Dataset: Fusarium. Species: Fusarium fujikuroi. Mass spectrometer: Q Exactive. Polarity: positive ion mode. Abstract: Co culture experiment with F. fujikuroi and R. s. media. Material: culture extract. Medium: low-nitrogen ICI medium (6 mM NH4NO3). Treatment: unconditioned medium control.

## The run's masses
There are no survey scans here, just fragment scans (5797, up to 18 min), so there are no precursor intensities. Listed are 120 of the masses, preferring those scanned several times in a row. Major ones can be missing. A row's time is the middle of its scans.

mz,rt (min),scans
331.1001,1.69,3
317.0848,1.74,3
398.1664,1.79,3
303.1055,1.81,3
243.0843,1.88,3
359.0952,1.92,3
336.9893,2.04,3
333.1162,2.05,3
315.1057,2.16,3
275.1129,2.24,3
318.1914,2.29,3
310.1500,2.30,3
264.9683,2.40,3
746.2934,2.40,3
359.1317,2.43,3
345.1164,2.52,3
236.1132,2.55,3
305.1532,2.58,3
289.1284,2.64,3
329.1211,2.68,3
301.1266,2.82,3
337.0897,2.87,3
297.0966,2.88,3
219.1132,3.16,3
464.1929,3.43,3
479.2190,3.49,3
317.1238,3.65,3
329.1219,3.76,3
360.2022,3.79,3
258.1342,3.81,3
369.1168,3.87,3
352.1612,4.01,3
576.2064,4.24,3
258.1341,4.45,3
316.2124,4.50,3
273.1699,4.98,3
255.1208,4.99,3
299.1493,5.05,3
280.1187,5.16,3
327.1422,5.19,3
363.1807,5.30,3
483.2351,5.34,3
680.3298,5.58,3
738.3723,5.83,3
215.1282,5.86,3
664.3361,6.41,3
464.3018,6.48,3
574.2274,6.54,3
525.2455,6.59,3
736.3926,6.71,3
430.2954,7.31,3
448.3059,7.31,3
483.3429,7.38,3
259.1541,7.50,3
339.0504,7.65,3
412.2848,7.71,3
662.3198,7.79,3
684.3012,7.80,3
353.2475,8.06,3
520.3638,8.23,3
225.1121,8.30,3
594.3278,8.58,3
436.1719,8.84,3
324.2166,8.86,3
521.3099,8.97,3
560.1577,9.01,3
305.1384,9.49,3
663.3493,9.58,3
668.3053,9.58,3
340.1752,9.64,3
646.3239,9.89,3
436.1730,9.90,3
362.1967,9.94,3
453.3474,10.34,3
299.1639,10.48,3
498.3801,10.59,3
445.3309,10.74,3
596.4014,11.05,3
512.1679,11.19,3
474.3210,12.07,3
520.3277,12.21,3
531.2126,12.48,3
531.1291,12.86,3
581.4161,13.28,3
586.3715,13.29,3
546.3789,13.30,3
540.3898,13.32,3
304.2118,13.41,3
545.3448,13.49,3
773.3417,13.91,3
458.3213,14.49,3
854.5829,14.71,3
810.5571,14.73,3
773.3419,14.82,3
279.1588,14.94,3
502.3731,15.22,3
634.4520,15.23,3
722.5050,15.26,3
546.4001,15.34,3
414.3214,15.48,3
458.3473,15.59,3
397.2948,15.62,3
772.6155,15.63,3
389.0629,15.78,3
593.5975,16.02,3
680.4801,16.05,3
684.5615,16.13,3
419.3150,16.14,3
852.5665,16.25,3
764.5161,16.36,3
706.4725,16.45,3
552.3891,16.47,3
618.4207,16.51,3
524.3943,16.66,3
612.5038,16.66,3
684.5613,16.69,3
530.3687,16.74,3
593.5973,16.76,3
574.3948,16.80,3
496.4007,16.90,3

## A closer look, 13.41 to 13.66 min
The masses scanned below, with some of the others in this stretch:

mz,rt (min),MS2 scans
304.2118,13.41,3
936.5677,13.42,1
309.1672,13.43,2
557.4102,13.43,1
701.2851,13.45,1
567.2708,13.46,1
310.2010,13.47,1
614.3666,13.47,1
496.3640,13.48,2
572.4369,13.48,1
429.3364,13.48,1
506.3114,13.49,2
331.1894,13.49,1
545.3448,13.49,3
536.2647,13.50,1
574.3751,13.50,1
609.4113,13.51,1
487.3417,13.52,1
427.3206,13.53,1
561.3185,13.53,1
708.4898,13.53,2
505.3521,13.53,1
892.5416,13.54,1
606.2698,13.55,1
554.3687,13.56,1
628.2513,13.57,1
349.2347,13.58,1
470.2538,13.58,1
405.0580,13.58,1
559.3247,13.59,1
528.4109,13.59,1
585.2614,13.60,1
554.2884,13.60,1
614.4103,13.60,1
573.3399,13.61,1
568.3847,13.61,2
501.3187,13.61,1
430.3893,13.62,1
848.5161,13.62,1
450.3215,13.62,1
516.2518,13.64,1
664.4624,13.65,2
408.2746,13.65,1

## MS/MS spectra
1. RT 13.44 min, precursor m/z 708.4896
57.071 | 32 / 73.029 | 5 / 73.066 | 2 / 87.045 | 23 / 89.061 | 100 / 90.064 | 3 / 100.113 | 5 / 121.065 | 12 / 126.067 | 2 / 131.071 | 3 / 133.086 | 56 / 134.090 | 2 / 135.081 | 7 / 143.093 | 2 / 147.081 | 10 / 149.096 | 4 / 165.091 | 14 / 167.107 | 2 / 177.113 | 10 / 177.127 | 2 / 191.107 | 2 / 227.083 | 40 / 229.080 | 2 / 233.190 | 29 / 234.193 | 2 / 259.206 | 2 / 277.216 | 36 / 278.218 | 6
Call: [M+NH4]+ of C36H66O12; a weak lead is Octoxynol-11, CC(C)(C)CC(C)(C)c1ccc(OCCOCCOCCOCCOCCOCCOCCOCCOCCOCCOCCO)cc1 or something close to it.
Peak assignments: m/z 277.216 C18H29O2+; m/z 233.190 C16H25O+; m/z 177.113 C8H17O4+; m/z 165.091 C10H13O2+; m/z 149.096 C10H13O+; m/z 147.081 C10H11O+; m/z 135.081 C9H11O+; m/z 133.086 C6H13O3+; m/z 121.065 C8H9O+; m/z 89.061 C4H9O2+; m/z 87.045 C4H7O2+; m/z 73.029 C3H5O2+; m/z 57.071 C4H9+
Ranked candidates for C36H66O12 [M+NH4]+: Octoxynol-11, CC(C)(C)CC(C)(C)c1ccc(OCCOCCOCCOCCOCCOCCOCCOCCOCCOCCOCCO)cc1, p=0.11; CCCCCCCCc1ccc(OCCOCCOCCOCCOCCOCCOCCOCCOCCOCCOCCO)cc1, p=0.05; something else, p=0.84

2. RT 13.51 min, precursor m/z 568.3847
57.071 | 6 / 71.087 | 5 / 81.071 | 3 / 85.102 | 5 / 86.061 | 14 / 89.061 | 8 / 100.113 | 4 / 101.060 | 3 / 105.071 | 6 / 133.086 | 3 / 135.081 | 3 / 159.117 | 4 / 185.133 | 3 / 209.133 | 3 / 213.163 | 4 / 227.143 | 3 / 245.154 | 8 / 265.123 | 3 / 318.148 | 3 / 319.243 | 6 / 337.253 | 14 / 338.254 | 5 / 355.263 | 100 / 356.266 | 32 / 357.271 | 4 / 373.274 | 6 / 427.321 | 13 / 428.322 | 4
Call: Likely formula C31H50O8 ([M+NH4]+, ion C31H54NO8+). Some main peaks are unassigned, so the spectrum may be mixed.

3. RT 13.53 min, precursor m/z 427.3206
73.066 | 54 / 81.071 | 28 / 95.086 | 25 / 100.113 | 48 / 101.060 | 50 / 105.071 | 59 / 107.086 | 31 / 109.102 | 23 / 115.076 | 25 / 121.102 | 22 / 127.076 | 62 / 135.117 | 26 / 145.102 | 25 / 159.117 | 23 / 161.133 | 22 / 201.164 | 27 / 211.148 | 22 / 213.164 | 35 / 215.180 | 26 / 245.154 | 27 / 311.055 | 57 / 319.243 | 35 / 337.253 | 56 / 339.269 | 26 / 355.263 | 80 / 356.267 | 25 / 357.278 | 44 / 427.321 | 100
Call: Likely CC(CCC(=O)OCC=CCO)C1CCC2C3CCC4CC(O)CCC4(C)C3CC(O)C12C or a close isomer (C28H46O5, [M+H-2H2O]+).
Peak assignments: m/z 427.321 C28H43O3+ precursor; m/z 355.263 C24H35O2+ (loss of C4H8O); m/z 339.269 C24H35O+ (loss of C4H8O2); m/z 337.253 C24H33O+ (loss of C4H10O2); m/z 245.154 C16H21O2+; m/z 215.180 C16H23+; m/z 213.164 C16H21+; m/z 211.148 C16H19+; m/z 201.164 C15H21+; m/z 161.133 C12H17+; m/z 159.117 C12H15+; m/z 145.102 C11H13+; m/z 135.117 C10H15+; m/z 127.076 C7H11O2+; m/z 121.102 C9H13+; m/z 115.076 C6H11O2+; m/z 109.102 C8H13+; m/z 107.086 C8H11+; m/z 105.071 C8H9+; m/z 101.060 C5H9O2+; m/z 95.086 C7H11+; m/z 81.071 C6H9+; m/z 73.066 C4H9O+
Ranked candidates for C28H46O5 [M+H-2H2O]+: CC(CCC(=O)OCC=CCO)C1CCC2C3CCC4CC(O)CCC4(C)C3CC(O)C12C, p=0.15; CC(CCC(=O)OCC=CCO)C1CCC2C3C(O)CC4CCCCC4(C)C3CC(O)C12C, p=0.07; CC(CCC(=O)OCC=CCO)C1CCC2C3C(O)CC4CC(O)CCC4(C)C3CCC12C, p=0.04; something else, p=0.74

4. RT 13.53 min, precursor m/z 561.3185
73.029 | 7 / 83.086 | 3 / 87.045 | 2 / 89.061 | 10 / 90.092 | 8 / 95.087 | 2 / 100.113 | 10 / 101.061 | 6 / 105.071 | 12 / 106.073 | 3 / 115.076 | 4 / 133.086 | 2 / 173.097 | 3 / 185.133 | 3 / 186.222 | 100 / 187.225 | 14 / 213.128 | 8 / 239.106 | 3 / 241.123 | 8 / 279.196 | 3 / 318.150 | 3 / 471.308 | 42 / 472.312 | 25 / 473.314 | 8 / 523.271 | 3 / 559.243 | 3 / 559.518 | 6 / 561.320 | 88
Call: Best ion formula, uncertain: C30H50KO7+. This ion alone may not settle the call.

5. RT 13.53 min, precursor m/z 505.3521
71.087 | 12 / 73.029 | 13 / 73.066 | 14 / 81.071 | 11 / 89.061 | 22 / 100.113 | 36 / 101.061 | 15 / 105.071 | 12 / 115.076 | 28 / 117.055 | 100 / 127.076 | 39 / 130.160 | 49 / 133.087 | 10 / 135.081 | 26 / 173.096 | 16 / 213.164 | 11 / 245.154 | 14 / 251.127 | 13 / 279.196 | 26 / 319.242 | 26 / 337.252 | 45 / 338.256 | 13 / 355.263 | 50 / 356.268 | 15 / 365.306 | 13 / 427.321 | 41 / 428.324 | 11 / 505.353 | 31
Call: Composition C30H49O6+; not identified further.
Peak assignments: m/z 505.353 C30H49O6+ precursor; m/z 427.321 C28H43O3+ (loss of C2H6O3); m/z 365.306 C23H41O3+; m/z 355.263 C24H35O2+; m/z 279.196 C17H27O3+; m/z 251.127 C14H19O4+; m/z 245.154 C16H21O2+; m/z 213.164 C16H21+; m/z 173.096 C12H13O+; m/z 135.081 C9H11O+; m/z 127.076 C7H11O2+; m/z 117.055 C5H9O3+; m/z 115.076 C6H11O2+; m/z 105.071 C8H9+; m/z 101.061 C5H9O2+; m/z 81.071 C6H9+; m/z 73.066 C4H9O+; m/z 73.029 C3H5O2+; m/z 71.087 C5H11+

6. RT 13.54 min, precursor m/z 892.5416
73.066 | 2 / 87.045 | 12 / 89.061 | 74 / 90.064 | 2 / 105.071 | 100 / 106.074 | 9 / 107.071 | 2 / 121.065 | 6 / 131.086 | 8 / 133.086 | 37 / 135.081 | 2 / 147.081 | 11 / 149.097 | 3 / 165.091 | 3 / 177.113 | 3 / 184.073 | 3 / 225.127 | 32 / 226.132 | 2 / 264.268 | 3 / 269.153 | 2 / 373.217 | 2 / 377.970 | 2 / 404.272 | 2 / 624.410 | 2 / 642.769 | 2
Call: Likely formula C48H74O14 ([M+NH4]+, ion C48H78NO14+). Likely class: Benzene and substituted derivatives.
Peak assignments: m/z 225.127 C16H17O+; m/z 147.081 C10H11O+; m/z 131.086 C10H11+; m/z 121.065 C8H9O+; m/z 105.071 C8H9+; m/z 87.045 C4H7O2+

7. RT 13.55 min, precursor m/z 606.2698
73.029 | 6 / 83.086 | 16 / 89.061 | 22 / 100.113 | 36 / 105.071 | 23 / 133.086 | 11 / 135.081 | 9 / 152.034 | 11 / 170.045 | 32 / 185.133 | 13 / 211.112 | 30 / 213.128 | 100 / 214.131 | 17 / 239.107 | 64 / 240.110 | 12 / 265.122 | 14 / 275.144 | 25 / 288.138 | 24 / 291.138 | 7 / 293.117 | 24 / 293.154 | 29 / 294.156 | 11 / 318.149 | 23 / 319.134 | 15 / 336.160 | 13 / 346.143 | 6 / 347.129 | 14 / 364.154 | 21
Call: Tentative formulas, best first: C34H40NO9+ 0.22. Small ions: 135.081 C9H11O+, 105.071 C8H9+, 100.113 C6H14N+, 89.061 C4H9O2+, 83.086 C6H11+, 73.029 C3H5O2+. Commonly read as 89.061 (polyethylene glycol unit), though other structures fit.

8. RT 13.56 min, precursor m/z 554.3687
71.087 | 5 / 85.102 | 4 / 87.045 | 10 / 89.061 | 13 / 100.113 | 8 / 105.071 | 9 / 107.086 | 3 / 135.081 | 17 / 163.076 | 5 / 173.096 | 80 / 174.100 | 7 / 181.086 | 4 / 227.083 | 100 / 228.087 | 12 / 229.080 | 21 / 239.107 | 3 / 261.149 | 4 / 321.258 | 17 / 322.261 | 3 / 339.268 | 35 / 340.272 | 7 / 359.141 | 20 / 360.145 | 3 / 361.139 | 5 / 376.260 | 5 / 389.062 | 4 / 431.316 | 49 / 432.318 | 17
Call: Best ion formula, uncertain: C30H52NO8+. This scan alone may not settle the call.

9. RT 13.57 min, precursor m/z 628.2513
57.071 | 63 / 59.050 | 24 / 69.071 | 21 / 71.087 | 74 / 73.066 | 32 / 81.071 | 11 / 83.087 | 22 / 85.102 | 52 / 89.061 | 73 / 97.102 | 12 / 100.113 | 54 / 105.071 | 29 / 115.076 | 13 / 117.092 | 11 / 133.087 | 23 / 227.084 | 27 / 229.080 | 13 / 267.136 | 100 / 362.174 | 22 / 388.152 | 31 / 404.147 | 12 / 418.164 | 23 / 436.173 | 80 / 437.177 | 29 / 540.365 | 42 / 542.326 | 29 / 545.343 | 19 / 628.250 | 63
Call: Small ions: 133.087 C6H13O3+, 117.092 C6H13O2+, 115.076 C6H11O2+, 105.071 C8H9+, 100.113 C6H14N+, 97.102 C7H13+, 89.061 C4H9O2+, 85.102 C6H13+, 83.087 C6H11+, 81.071 C6H9+, 73.066 C4H9O+, 71.087 C5H11+, 69.071 C5H9+, 57.071 C4H9+. Commonly read as 133.087 (polyethylene glycol unit), 89.061 (polyethylene glycol unit), though other structures fit.

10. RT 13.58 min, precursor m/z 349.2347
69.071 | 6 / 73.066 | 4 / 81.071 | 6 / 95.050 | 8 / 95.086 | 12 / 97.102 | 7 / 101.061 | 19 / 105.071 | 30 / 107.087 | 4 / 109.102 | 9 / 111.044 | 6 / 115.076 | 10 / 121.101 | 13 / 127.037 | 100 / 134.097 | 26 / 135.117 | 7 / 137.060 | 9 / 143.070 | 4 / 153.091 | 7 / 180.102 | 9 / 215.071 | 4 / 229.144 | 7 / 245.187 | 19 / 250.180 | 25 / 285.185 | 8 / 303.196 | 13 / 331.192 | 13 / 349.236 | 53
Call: Small ions: 135.117 C10H15+, 134.097 C9H12N+, 121.101 C9H13+, 109.102 C8H13+, 105.071 C8H9+, 101.061 C5H9O2+, 97.102 C7H13+, 95.086 C7H11+, 95.050 C6H7O+, 81.071 C6H9+, 69.071 C5H9+.

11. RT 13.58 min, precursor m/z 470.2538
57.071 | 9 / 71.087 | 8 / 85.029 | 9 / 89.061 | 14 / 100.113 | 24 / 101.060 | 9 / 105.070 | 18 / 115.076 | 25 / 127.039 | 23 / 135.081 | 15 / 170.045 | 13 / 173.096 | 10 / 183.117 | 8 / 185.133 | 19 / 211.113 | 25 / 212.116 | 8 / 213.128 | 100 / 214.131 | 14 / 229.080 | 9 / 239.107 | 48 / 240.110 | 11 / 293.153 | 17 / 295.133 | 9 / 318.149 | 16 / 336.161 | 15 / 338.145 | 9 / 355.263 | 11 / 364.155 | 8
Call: Best ion formula, uncertain: C27H36NO6+. The call may need more than this one scan.
Peak assignments: m/z 355.263 C24H35O2+; m/z 336.161 C21H22NO3+; m/z 295.133 C19H19O3+; m/z 293.153 C20H21O2+; m/z 239.107 C16H15O2+; m/z 213.128 C15H17O+; m/z 211.113 C15H15O+; m/z 185.133 C14H17+; m/z 183.117 C14H15+; m/z 173.096 C12H13O+; m/z 170.045 C7H8NO4+; m/z 135.081 C9H11O+; m/z 127.039 C6H7O3+; m/z 115.076 C6H11O2+; m/z 105.070 C8H9+; m/z 101.060 C5H9O2+; m/z 100.113 C6H14N+; m/z 85.029 C4H5O2+; m/z 71.087 C5H11+; m/z 57.071 C4H9+

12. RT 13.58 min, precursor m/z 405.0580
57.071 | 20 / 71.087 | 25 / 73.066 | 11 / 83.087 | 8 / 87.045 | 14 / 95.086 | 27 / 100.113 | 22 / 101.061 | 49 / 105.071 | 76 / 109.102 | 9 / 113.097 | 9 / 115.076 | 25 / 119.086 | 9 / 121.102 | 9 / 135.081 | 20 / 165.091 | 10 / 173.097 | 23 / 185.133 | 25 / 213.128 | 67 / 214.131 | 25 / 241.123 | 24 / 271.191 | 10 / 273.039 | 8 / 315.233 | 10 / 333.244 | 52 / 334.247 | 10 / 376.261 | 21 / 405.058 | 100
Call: Small ions: 135.081 C9H11O+, 121.102 C9H13+, 119.086 C9H11+, 115.076 C6H11O2+, 113.097 C7H13O+, 109.102 C8H13+, 105.071 C8H9+, 101.061 C5H9O2+, 100.113 C6H14N+, 95.086 C7H11+, 87.045 C4H7O2+, 83.087 C6H11+, 73.066 C4H9O+, 71.087 C5H11+.

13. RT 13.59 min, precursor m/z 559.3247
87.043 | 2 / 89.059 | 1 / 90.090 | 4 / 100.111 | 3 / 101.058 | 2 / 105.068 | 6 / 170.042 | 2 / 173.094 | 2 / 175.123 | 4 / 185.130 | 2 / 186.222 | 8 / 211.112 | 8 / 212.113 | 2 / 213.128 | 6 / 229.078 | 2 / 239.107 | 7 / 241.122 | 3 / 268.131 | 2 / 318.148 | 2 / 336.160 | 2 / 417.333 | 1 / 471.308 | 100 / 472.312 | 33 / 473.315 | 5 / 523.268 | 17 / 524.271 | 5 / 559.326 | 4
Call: Best ion formula, uncertain: C30H48NaO8+. This ion alone may not settle the call.
Peak assignments: m/z 559.326 C30H48NaO8+ precursor; m/z 471.308 C27H44NaO5+ (loss of C3H4O3); m/z 239.107 C16H15O2+; m/z 213.128 C15H17O+; m/z 211.112 C15H15O+

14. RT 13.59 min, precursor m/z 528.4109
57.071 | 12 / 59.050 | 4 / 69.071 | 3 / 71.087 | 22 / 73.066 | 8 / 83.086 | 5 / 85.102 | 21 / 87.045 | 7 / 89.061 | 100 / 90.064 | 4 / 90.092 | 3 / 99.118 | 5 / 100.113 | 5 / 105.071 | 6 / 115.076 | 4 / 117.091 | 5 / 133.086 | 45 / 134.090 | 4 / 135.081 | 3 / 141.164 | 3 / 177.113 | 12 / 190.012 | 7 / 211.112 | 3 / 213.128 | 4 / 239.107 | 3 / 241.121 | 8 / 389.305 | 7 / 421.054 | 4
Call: [M+NH4]+ of C26H54O9; a weak lead is CCCCCCCCCCOCCOCCOCCOCCOCCOCCOCCOCCO or something close to it. Likely class: Organooxygen compounds.
Peak assignments: m/z 213.128 C15H17O+; m/z 177.113 C8H17O4+; m/z 133.086 C6H13O3+; m/z 117.091 C6H13O2+; m/z 115.076 C6H11O2+; m/z 105.071 C8H9+; m/z 99.118 C7H15+; m/z 89.061 C4H9O2+; m/z 87.045 C4H7O2+; m/z 85.102 C6H13+; m/z 83.086 C6H11+; m/z 73.066 C4H9O+; m/z 71.087 C5H11+; m/z 59.050 C3H7O+; m/z 57.071 C4H9+

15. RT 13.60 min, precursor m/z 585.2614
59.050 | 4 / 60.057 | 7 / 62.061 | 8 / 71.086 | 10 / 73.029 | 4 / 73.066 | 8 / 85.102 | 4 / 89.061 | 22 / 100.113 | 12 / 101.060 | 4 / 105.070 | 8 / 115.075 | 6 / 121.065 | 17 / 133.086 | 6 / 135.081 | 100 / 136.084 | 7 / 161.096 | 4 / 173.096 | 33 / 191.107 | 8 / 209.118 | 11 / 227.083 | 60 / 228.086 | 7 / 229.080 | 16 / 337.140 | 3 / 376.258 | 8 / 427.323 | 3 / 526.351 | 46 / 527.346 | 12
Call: Small ions: 121.065 C8H9O+, 105.070 C8H9+, 100.113 C6H14N+, 89.061 C4H9O2+, 73.066 C4H9O+, 71.086 C5H11+, 62.061 C2H8NO+. Commonly read as 89.061 (polyethylene glycol unit), though other structures fit.

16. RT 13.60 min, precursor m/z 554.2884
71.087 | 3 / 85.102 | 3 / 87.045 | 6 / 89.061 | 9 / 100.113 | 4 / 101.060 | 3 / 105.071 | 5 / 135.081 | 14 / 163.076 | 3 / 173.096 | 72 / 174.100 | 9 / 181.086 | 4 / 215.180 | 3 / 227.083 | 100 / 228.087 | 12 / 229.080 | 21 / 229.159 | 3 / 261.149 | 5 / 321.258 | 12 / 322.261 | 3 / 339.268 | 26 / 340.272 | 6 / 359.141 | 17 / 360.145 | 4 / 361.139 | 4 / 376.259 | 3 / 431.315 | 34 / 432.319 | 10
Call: Small ions: 105.071 C8H9+, 89.061 C4H9O2+, 87.045 C4H7O2+.

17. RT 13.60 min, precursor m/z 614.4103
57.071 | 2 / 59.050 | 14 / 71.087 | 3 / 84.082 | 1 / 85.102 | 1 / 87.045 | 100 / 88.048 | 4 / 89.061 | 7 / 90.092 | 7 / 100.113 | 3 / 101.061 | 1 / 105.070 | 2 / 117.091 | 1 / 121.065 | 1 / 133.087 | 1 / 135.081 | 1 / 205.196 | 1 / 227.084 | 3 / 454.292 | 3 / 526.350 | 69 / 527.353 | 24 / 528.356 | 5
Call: Best ion formula, uncertain: C29H60NO12+.
Peak assignments: m/z 526.350 C29H50O8+•; m/z 89.061 C4H9O2+; m/z 87.045 C4H7O2+; m/z 59.050 C3H7O+
Ranked candidates for C29H56O12 [M+NH4]+: CCCCCCCCC(=O)OCCOCCOCCOCCOCCOCCOCCOCCOCCOC(C)=O, p=0.18; something else, p=0.82

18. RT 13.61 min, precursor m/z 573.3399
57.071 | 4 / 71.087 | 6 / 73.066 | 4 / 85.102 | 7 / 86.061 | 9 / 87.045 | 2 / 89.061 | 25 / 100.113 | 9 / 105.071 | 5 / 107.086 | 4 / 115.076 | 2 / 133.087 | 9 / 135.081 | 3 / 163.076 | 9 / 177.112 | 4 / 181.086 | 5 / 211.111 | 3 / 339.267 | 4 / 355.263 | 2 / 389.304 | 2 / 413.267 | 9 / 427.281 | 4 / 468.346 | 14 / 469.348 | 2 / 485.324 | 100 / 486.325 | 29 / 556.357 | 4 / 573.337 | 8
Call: Appears at about the same time as scan 2, and together they fit one molecule, C31H50O8, as [M+NH4]+ there and [M+Na]+ here. That would make the ion C31H50NaO8+.
Peak assignments: m/z 573.337 C31H50NaO8+ precursor; m/z 485.324 C28H46NaO5+ (loss of C3H4O3); m/z 413.267 C24H38NaO4+; m/z 181.086 C10H13O3+; m/z 163.076 C10H11O2+; m/z 107.086 C8H11+; m/z 105.071 C8H9+; m/z 85.102 C6H13+; m/z 71.087 C5H11+; m/z 57.071 C4H9+

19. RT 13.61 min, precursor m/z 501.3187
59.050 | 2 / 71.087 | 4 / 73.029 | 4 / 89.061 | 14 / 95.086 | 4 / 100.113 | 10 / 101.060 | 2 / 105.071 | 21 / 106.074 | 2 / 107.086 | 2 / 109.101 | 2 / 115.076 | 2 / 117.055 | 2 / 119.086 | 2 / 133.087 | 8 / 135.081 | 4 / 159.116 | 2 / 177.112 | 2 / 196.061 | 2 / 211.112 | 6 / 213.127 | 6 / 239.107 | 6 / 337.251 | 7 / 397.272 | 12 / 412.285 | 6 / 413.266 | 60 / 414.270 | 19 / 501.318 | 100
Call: Best ion formula, uncertain: C28H46NaO6+. This ion alone may not settle the call.
Peak assignments: m/z 501.318 C28H46NaO6+ precursor; m/z 413.266 C24H38NaO4+ (loss of C4H8O2); m/z 397.272 C24H38NaO3+; m/z 337.251 C22H34NaO+; m/z 239.107 C16H15O2+; m/z 213.127 C15H17O+; m/z 211.112 C15H15O+; m/z 135.081 C9H11O+; m/z 119.086 C9H11+; m/z 105.071 C8H9+; m/z 95.086 C7H11+; m/z 73.029 C3H5O2+; m/z 71.087 C5H11+

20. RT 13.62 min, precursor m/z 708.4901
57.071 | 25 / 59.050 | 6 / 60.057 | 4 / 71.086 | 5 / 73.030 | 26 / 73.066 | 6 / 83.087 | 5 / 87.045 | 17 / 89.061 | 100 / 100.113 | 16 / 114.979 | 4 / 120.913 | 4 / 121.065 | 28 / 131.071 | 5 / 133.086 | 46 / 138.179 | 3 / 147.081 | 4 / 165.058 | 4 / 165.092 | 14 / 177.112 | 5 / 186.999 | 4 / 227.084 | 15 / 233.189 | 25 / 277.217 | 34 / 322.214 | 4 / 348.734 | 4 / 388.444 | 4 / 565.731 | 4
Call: Likely Octoxynol-11, CC(C)(C)CC(C)(C)c1ccc(OCCOCCOCCOCCOCCOCCOCCOCCOCCOCCOCCO)cc1 (C36H66O12, [M+NH4]+). Likely class: Benzene and substituted derivatives.
Peak assignments: m/z 277.217 C18H29O2+ (piece *CCOCCOc1ccc(C(C)(C)CC(C)(C)C)cc1); m/z 177.112 C8H17O4+ (piece *CCOCCOCCOCCO); m/z 165.092 C10H13O2+; m/z 147.081 C10H11O+; m/z 133.086 C6H13O3+ (piece *CCOCCOCCO); m/z 131.071 C6H11O3+; m/z 121.065 C8H9O+; m/z 89.061 C4H9O2+ (piece *CCOCCO); m/z 87.045 C4H7O2+; m/z 83.087 C6H11+; m/z 73.066 C4H9O+; m/z 73.030 C3H5O2+; m/z 71.086 C5H11+ (piece *CC(C)(C)C)
Ranked candidates for C36H66O12 [M+NH4]+: Octoxynol-11, CC(C)(C)CC(C)(C)c1ccc(OCCOCCOCCOCCOCCOCCOCCOCCOCCOCCOCCO)cc1, p=0.73; CCCCCCCCc1ccc(OCCOCCOCCOCCOCCOCCOCCOCCOCCOCCOCCO)cc1, p=0.03; something else, p=0.24

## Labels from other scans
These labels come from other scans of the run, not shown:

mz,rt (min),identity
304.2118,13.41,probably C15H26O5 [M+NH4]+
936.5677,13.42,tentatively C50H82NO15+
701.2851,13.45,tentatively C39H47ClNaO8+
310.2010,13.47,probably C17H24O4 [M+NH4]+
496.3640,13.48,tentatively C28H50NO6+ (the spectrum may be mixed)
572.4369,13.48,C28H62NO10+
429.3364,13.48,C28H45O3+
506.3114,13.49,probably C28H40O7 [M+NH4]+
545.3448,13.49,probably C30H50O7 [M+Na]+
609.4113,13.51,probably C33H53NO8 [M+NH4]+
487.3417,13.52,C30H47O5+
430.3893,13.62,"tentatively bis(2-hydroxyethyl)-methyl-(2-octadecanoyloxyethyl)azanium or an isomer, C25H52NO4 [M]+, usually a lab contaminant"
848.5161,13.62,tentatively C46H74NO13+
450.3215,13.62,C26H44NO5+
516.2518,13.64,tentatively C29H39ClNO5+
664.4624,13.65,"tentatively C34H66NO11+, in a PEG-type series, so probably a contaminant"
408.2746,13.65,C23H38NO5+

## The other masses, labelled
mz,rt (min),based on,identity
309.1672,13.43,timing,probably [M+Na]+ of the molecule that gives 304.2118 (C15H26O5)
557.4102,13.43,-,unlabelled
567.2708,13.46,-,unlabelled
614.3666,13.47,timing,probably [M+Na]+ of the molecule that gives 609.4113 (C33H53NO8)
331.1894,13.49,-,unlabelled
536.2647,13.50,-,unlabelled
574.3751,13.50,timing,probably [M+H-H2O]+ of the molecule that gives 609.4113 (C33H53NO8)
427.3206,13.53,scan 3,"likely CC(CCC(=O)OCC=CCO)C1CCC2C3CCC4CC(O)CCC4(C)C3CC(O)C12C or an isomer, C28H46O5 [M+H-2H2O]+"
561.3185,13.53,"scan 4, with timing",probably [M+K]+ of the molecule that gives 545.3448 (C30H50O7)
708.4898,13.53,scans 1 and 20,"likely Octoxynol-11, C36H66O12 [M+NH4]+, usually a lab contaminant"
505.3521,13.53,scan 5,C30H49O6+
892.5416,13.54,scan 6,probably C48H74O14 [M+NH4]+
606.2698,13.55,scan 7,unlabelled
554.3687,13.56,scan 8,tentatively C30H52NO8+
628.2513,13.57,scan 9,unlabelled
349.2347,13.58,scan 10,unlabelled
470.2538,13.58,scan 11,tentatively C27H36NO6+
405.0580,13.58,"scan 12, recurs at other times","unlabelled (perhaps background, or a peak's tail)"
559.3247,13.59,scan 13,tentatively C30H48NaO8+
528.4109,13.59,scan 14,"tentatively CCCCCCCCCCOCCOCCOCCOCCOCCOCCOCCOCCO or an isomer, C26H54O9 [M+NH4]+, usually a lab contaminant"
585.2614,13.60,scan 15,unlabelled
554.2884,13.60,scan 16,unlabelled
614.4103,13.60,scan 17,tentatively C29H60NO12+
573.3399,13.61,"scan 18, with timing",probably [M+Na]+ of the molecule that gives 568.3847 (C31H50O8)
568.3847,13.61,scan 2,probably C31H50O8 [M+NH4]+ (the spectrum may be mixed)
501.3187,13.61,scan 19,tentatively C28H46NaO6+

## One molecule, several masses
- At 13.41 min, 2 masses probably come from one molecule, C15H26O5: 304.2118 [M+NH4]+ and 309.1672 [M+Na]+.
- At 13.49 min, 2 masses probably come from one molecule, C30H50O7: 545.3448 [M+Na]+ and 561.3185 [M+K]+.
- At 13.51 min, 3 masses probably come from one molecule, C33H53NO8: 609.4113 [M+NH4]+, 614.3666 [M+Na]+ and 574.3751 [M+H-H2O]+.
- At 13.61 min, 2 masses probably come from one molecule, C31H50O8: 568.3847 [M+NH4]+ and 573.3399 [M+Na]+.